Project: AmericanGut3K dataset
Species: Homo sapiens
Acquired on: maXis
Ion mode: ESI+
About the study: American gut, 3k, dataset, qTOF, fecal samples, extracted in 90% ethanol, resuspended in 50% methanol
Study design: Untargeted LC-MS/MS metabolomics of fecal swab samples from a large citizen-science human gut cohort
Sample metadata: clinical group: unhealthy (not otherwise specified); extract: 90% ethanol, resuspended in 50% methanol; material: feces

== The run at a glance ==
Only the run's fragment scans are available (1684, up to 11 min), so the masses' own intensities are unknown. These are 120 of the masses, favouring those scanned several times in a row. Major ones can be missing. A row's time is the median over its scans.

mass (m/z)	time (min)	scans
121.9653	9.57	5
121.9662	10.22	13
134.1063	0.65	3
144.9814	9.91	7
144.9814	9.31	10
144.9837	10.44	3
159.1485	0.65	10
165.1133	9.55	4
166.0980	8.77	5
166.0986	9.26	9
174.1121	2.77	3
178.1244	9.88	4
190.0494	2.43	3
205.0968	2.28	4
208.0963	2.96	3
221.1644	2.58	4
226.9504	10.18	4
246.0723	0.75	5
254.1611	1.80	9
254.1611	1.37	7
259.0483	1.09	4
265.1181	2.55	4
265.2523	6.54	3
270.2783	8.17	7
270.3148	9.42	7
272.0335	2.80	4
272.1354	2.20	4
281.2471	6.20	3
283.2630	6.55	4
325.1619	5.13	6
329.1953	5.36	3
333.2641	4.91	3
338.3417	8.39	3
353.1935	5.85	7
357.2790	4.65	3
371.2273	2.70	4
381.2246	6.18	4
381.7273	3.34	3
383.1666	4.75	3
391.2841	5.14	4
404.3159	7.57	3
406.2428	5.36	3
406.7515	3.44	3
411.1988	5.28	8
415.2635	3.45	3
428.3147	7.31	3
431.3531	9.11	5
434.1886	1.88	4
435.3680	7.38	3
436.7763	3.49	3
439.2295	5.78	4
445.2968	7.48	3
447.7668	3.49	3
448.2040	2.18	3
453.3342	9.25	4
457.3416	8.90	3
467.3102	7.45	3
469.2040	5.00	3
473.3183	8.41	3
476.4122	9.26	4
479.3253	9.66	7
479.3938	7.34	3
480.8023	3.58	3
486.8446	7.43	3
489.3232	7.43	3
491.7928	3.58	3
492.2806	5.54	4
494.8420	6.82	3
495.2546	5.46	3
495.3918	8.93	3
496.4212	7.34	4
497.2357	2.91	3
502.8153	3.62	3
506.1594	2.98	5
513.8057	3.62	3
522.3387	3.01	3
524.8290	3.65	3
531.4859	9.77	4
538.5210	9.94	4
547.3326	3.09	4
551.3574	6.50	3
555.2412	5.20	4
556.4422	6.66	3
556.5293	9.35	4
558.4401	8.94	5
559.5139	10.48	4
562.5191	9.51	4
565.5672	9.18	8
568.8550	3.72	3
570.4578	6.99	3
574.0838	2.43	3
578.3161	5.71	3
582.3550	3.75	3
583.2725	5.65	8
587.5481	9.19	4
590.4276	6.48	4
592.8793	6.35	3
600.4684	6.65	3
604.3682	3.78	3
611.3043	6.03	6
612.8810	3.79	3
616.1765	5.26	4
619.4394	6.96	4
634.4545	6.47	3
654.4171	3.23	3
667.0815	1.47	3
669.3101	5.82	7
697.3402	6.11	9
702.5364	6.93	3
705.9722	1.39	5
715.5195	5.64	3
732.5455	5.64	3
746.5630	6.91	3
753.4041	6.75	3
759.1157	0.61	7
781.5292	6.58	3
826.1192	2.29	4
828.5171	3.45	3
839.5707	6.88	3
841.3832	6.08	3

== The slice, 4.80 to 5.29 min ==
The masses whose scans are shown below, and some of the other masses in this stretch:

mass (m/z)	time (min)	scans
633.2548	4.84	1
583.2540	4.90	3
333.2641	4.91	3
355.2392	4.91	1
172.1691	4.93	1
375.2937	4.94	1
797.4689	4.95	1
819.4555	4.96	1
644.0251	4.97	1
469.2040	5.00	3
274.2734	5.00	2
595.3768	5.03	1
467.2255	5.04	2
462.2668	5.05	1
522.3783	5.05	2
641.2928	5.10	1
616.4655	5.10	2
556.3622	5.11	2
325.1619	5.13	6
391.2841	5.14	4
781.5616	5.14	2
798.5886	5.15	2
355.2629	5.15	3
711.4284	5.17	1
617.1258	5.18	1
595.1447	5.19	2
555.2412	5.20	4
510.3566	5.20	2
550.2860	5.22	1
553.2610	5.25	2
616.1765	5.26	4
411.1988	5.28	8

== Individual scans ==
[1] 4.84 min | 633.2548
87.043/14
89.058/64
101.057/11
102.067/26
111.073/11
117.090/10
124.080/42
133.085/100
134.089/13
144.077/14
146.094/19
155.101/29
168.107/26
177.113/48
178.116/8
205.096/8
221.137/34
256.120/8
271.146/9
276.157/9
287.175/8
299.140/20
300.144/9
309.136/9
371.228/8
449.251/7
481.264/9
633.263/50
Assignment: Small ions: 89.058 C4H9O2+, 87.043 C4H7O2+.

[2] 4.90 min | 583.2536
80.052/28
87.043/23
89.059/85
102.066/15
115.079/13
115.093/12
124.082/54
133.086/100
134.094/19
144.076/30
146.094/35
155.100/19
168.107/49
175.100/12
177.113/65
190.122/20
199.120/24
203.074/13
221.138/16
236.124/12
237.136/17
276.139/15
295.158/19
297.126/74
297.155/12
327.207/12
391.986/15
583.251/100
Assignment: Likely formula C33H34N4O6 ([M+H]+, ion C33H35N4O6+). A better scan would help confirm this. (p = 0.78).
Fragment ions:
  m/z 87.043 C4H7O2+
  m/z 102.066 C3H8N3O+
  m/z 144.076 C5H10N3O2+
  m/z 190.122 C12H16NO+
  m/z 236.124 C8H18N3O5+
  m/z 237.136 C13H19NO3+•
  m/z 276.139 C19H18NO+
  m/z 295.158 C10H23N4O6+
  m/z 297.126 C22H17O+
  m/z 297.155 C13H21N4O4+
  m/z 327.207 C20H27N2O2+
  m/z 583.251 C33H35N4O6+ precursor

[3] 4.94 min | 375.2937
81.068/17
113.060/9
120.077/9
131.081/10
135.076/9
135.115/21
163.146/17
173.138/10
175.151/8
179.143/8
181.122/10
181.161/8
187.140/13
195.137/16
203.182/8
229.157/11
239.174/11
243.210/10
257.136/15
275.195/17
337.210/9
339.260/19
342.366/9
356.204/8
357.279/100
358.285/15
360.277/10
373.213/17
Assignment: Small ions: 113.060 C6H9O2+. Ranked ion formulas (unconfirmed): C21H43O3S+, score 0.08.

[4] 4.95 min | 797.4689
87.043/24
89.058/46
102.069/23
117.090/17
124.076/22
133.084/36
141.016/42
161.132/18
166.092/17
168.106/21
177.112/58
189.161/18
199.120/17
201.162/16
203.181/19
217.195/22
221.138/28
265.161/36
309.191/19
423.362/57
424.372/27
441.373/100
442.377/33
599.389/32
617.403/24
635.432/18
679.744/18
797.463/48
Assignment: Composition C42H69O14+; not identified further. A better scan would help confirm this.

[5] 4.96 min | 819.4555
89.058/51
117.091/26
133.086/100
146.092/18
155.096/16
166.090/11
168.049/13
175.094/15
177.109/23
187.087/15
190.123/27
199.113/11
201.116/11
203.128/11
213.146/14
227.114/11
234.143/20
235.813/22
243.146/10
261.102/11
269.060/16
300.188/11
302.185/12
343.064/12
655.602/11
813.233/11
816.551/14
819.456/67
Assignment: Small ions: 117.091 C6H13O2+.

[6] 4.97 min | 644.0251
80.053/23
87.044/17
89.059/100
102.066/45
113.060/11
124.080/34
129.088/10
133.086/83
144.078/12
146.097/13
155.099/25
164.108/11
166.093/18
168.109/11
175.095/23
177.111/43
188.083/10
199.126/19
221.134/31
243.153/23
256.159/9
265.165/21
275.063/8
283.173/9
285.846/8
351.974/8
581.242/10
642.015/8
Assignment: Small ions: 146.097 C10H12N+, 113.060 C6H9O2+, 89.059 C4H9O2+, 87.044 C4H7O2+.

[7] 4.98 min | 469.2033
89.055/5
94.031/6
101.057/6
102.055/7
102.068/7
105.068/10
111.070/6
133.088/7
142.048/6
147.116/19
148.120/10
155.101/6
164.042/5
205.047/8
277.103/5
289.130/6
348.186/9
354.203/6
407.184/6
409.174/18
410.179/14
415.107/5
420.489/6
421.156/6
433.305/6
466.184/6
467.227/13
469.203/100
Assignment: Ion formula probably C21H34NaO10+. A better scan would help confirm this.

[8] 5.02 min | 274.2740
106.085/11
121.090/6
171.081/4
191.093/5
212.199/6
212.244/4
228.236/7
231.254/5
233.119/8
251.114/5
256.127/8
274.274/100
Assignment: Composition C16H36NO2+; not identified further.

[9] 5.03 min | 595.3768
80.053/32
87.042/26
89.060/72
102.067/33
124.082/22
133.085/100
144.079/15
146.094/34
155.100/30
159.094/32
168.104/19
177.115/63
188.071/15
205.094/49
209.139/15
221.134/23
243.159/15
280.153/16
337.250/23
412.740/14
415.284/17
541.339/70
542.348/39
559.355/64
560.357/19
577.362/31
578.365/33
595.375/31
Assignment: [M+H]+ of C35H50N2O6; probably Trp-CA, CC(CCC(=O)NC(Cc1c[nH]c2ccccc12)C(=O)O)C1CCC2C3C(O)CC4CC(O)CCC4(C)C3CC(O)C12C or a near isomer. A better scan would help confirm this. (p = 0.72).
Fragment ions:
  m/z 188.071 C11H10NO2+
  m/z 209.139 C12H19NO2+•
  m/z 243.159 C13H23O4+
  m/z 280.153 C15H22NO4+
  m/z 337.250 C24H33O+
  m/z 415.284 C26H39O4+
  m/z 541.339 C35H45N2O3+ (3 H2O lost)
  m/z 577.362 C35H49N2O5+ (H2O lost)
  m/z 595.375 C35H51N2O6+ precursor
Ranked candidates for C35H50N2O6 [M+H]+:
  42% Trp-CA, CC(CCC(=O)NC(Cc1c[nH]c2ccccc12)C(=O)O)C1CCC2C3C(O)CC4CC(O)CCC4(C)C3CC(O)C12C
  6% CC(CCC(=O)n1cc(CC(N)C(=O)O)c2ccccc21)C1CCC2C3C(O)CC4CC(O)CCC4(C)C3CC(O)C12C
  4% CC(CCC(=O)NCCCN1C(=O)C(=O)c2ccccc21)C1CCC2C3C(O)CC4CC(O)CCC4(C)C3CC(O)C12C
  4% CC(CCC(=O)NCCCN1C(=O)c2ccccc2C1=O)C1CCC2C3C(O)CC4CC(O)CCC4(C)C3CC(O)C12C
  44% other

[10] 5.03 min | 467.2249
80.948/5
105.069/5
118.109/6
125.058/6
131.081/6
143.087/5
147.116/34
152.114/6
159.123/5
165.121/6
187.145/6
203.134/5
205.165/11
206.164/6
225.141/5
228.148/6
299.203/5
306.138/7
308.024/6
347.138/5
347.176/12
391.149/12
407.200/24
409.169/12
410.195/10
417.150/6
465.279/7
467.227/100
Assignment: Ion formula probably C22H36NaO9+. A better scan would help confirm this.

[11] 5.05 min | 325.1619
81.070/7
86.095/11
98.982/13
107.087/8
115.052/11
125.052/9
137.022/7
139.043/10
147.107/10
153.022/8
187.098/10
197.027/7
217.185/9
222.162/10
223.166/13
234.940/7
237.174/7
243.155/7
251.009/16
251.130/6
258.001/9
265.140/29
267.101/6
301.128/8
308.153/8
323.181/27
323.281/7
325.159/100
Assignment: Precursor loses C2H4O2 to 265.140. Small ions: 86.095 C5H12N+, 81.070 C6H9+.

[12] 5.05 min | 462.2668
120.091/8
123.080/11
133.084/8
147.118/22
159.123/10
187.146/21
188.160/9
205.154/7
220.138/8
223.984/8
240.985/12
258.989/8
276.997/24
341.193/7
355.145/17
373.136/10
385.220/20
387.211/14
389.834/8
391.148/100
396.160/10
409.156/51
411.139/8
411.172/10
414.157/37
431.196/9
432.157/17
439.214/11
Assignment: Small ions: 159.123 C6H15N4O+.

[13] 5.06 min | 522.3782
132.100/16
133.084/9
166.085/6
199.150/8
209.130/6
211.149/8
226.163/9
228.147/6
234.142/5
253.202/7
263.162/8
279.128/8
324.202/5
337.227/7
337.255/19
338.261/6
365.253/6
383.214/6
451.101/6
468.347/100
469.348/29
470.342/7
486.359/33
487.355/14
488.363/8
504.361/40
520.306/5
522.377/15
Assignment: [M+H]+ of C30H51NO6; a weak lead is Ile-CA, CCC(C)C(NC(=O)CCC(C)C1CCC2C3C(O)CC4CC(O)CCC4(C)C3CC(O)C12C)C(=O)O or something close to it. A better scan would help confirm this. (p = 0.57).
Fragment ions:
  m/z 263.162 C16H23O3+
  m/z 468.347 C30H46NO3+ (3 H2O lost)
  m/z 486.359 C30H48NO4+ (2 H2O lost)
  m/z 522.377 C30H52NO6+ precursor

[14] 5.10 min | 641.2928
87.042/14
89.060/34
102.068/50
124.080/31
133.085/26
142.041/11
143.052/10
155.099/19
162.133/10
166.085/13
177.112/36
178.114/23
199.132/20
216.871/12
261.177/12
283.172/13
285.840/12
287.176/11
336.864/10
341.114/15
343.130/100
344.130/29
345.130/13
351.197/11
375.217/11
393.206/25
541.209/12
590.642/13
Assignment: Small ions: 89.060 C4H9O2+.

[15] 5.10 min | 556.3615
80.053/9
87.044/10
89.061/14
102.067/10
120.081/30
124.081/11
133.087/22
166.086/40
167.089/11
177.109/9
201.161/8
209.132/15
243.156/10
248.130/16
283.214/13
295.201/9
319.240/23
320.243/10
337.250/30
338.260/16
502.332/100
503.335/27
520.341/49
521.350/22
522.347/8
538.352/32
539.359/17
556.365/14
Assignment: Phe-CA, CC(CCC(=O)NC(Cc1ccccc1)C(=O)O)C1CCC2C3C(O)CC4CC(O)CCC4(C)C3CC(O)C12C or a close isomer (C33H49NO6, [M+H]+). (p = 0.90). Class: Steroids and steroid derivatives.
Fragment ions:
  m/z 87.044 C4H7O2+
  m/z 120.081 C8H10N+
  m/z 166.086 C9H12NO2+
  m/z 209.132 C16H17+
  m/z 319.240 C24H31+
  m/z 337.250 C24H33O+
  m/z 338.260 C24H34O+•
  m/z 502.332 C33H44NO3+ (3 H2O lost)
  m/z 520.341 C33H46NO4+ (2 H2O lost)
  m/z 521.350 C33H47NO4+•
  m/z 538.352 C33H48NO5+ (H2O lost)
  m/z 539.359 C33H49NO5+•
  m/z 556.365 C33H50NO6+ precursor
Ranked candidates for C33H49NO6 [M+H]+:
  42% Phe-CA, CC(CCC(=O)NC(Cc1ccccc1)C(=O)O)C1CCC2C3C(O)CC4CC(O)CCC4(C)C3CC(O)C12C
  58% other

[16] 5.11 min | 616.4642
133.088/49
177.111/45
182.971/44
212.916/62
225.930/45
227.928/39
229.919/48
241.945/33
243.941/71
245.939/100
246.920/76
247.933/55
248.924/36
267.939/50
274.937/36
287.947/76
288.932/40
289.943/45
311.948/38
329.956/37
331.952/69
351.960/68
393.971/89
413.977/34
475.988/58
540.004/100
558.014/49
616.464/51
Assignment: Ion formula probably C30H66NO11+. A better scan would help confirm this. Much of the strong signal is not assigned to this ion.

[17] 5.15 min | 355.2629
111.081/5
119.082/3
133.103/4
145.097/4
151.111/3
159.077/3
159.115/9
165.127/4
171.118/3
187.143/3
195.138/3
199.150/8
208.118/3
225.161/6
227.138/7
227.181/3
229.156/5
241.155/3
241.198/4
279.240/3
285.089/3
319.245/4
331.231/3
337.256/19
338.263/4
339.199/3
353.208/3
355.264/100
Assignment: Ion formula probably C24H35O2+. A better scan would help confirm this.

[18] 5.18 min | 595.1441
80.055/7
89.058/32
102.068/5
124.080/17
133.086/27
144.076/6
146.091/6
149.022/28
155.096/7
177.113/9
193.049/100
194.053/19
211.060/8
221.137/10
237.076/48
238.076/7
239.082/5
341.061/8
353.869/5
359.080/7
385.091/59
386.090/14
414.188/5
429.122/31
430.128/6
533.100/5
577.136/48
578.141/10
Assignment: Tentatively O=C(O)c1ccc(C(=O)OCCOC(=O)c2ccc(C(=O)OCCOC(=O)c3ccc(C(=O)OCCO)cc3)cc2)cc1 (C30H26O13, [M+H]+). (p = 0.57).
Fragment ions:
  m/z 89.058 C4H9O2+
  m/z 149.022 C8H5O3+
  m/z 193.049 C10H9O4+
  m/z 211.060 C10H11O5+
  m/z 237.076 C12H13O5+
  m/z 385.091 C20H17O8+
  m/z 386.090 C27H14O3+•
Ranked candidates for C30H26O13 [M+H]+:
  57% O=C(O)c1ccc(C(=O)OCCOC(=O)c2ccc(C(=O)OCCOC(=O)c3ccc(C(=O)OCCO)cc3)cc2)cc1
  43% other

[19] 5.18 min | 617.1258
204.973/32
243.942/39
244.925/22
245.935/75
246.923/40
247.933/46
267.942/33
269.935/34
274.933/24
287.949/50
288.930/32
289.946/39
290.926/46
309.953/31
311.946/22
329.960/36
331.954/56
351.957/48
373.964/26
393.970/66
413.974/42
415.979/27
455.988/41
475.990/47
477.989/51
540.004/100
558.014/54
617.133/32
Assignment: Appears at about the same time as scan 18, and the two masses fit one molecule, C30H26O13, as [M+H]+ there and [M+Na]+ here. The ion is then C30H26NaO13+.

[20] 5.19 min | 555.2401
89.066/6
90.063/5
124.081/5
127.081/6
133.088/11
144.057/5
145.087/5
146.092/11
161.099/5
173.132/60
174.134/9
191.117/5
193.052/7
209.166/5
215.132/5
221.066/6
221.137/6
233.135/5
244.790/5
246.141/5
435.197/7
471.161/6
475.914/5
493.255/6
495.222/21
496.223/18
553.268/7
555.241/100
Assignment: Ion formula probably C25H40NaO12+. A better scan would help confirm this. (p = 0.79).
Fragment ions:
  m/z 173.132 C13H17+
  m/z 221.066 C8H13O7+
  m/z 495.222 C25H35O10+
  m/z 496.223 C23H37NaO10+•
  m/z 555.241 C25H40NaO12+ precursor

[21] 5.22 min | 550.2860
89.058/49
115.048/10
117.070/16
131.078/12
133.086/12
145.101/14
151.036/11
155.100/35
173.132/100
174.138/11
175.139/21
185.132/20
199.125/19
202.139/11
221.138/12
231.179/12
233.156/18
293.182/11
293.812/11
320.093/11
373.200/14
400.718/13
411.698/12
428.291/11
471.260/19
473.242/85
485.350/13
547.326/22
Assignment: Ion formula probably C25H44NO12+.

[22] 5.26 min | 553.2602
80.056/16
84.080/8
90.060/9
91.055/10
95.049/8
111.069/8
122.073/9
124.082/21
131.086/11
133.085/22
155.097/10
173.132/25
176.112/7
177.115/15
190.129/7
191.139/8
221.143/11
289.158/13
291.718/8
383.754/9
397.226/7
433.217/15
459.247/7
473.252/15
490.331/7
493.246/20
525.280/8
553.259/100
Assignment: Small ions: 173.132 C13H17+, 95.049 C6H7O+, 84.080 C5H10N+.

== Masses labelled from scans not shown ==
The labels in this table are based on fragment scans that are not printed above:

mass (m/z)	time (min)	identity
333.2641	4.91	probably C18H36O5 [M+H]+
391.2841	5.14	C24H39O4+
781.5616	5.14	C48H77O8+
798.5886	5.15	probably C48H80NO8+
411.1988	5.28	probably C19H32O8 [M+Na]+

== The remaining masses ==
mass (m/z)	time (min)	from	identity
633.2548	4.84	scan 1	unknown
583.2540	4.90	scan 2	probably C33H34N4O6 [M+H]+
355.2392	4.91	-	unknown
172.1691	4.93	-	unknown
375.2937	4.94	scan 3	unknown
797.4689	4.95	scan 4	probably C42H69O14+
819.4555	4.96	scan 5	unknown
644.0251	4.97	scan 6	unknown
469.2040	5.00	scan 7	tentatively C21H34NaO10+
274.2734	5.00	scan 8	probably C16H36NO2+
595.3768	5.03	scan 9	likely Trp-CA or an isomer, C35H50N2O6 [M+H]+
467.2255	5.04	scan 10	tentatively C22H36NaO9+
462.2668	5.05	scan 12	unknown
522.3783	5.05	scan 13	tentatively Ile-CA or an isomer, C30H51NO6 [M+H]+
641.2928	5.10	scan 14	unknown
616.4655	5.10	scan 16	tentatively C30H66NO11+ (the spectrum may be mixed)
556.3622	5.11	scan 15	Phe-CA or an isomer, C33H49NO6 [M+H]+
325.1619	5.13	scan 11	unknown
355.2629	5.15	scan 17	tentatively C24H35O2+
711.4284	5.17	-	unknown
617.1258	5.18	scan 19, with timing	probably [M+Na]+ of the molecule that gives 595.1447 (C30H26O13), usually a lab contaminant
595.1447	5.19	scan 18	tentatively O=C(O)c1ccc(C(=O)OCCOC(=O)c2ccc(C(=O)OCCOC(=O)c3ccc(C(=O)OCCO)cc3)cc2)cc1, C30H26O13 [M+H]+, usually a lab contaminant
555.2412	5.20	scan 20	tentatively C25H40NaO12+
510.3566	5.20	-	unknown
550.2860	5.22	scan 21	tentatively C25H44NO12+
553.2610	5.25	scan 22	unknown
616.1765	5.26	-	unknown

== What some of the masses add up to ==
- At 5.19 min, 2 masses probably come from one molecule, tentatively O=C(O)c1ccc(C(=O)OCCOC(=O)c2ccc(C(=O)OCCOC(=O)c3ccc(C(=O)OCCO)cc3)cc2)cc1 (C30H26O13), usually a lab contaminant: 595.1447 [M+H]+ and 617.1258 [M+Na]+.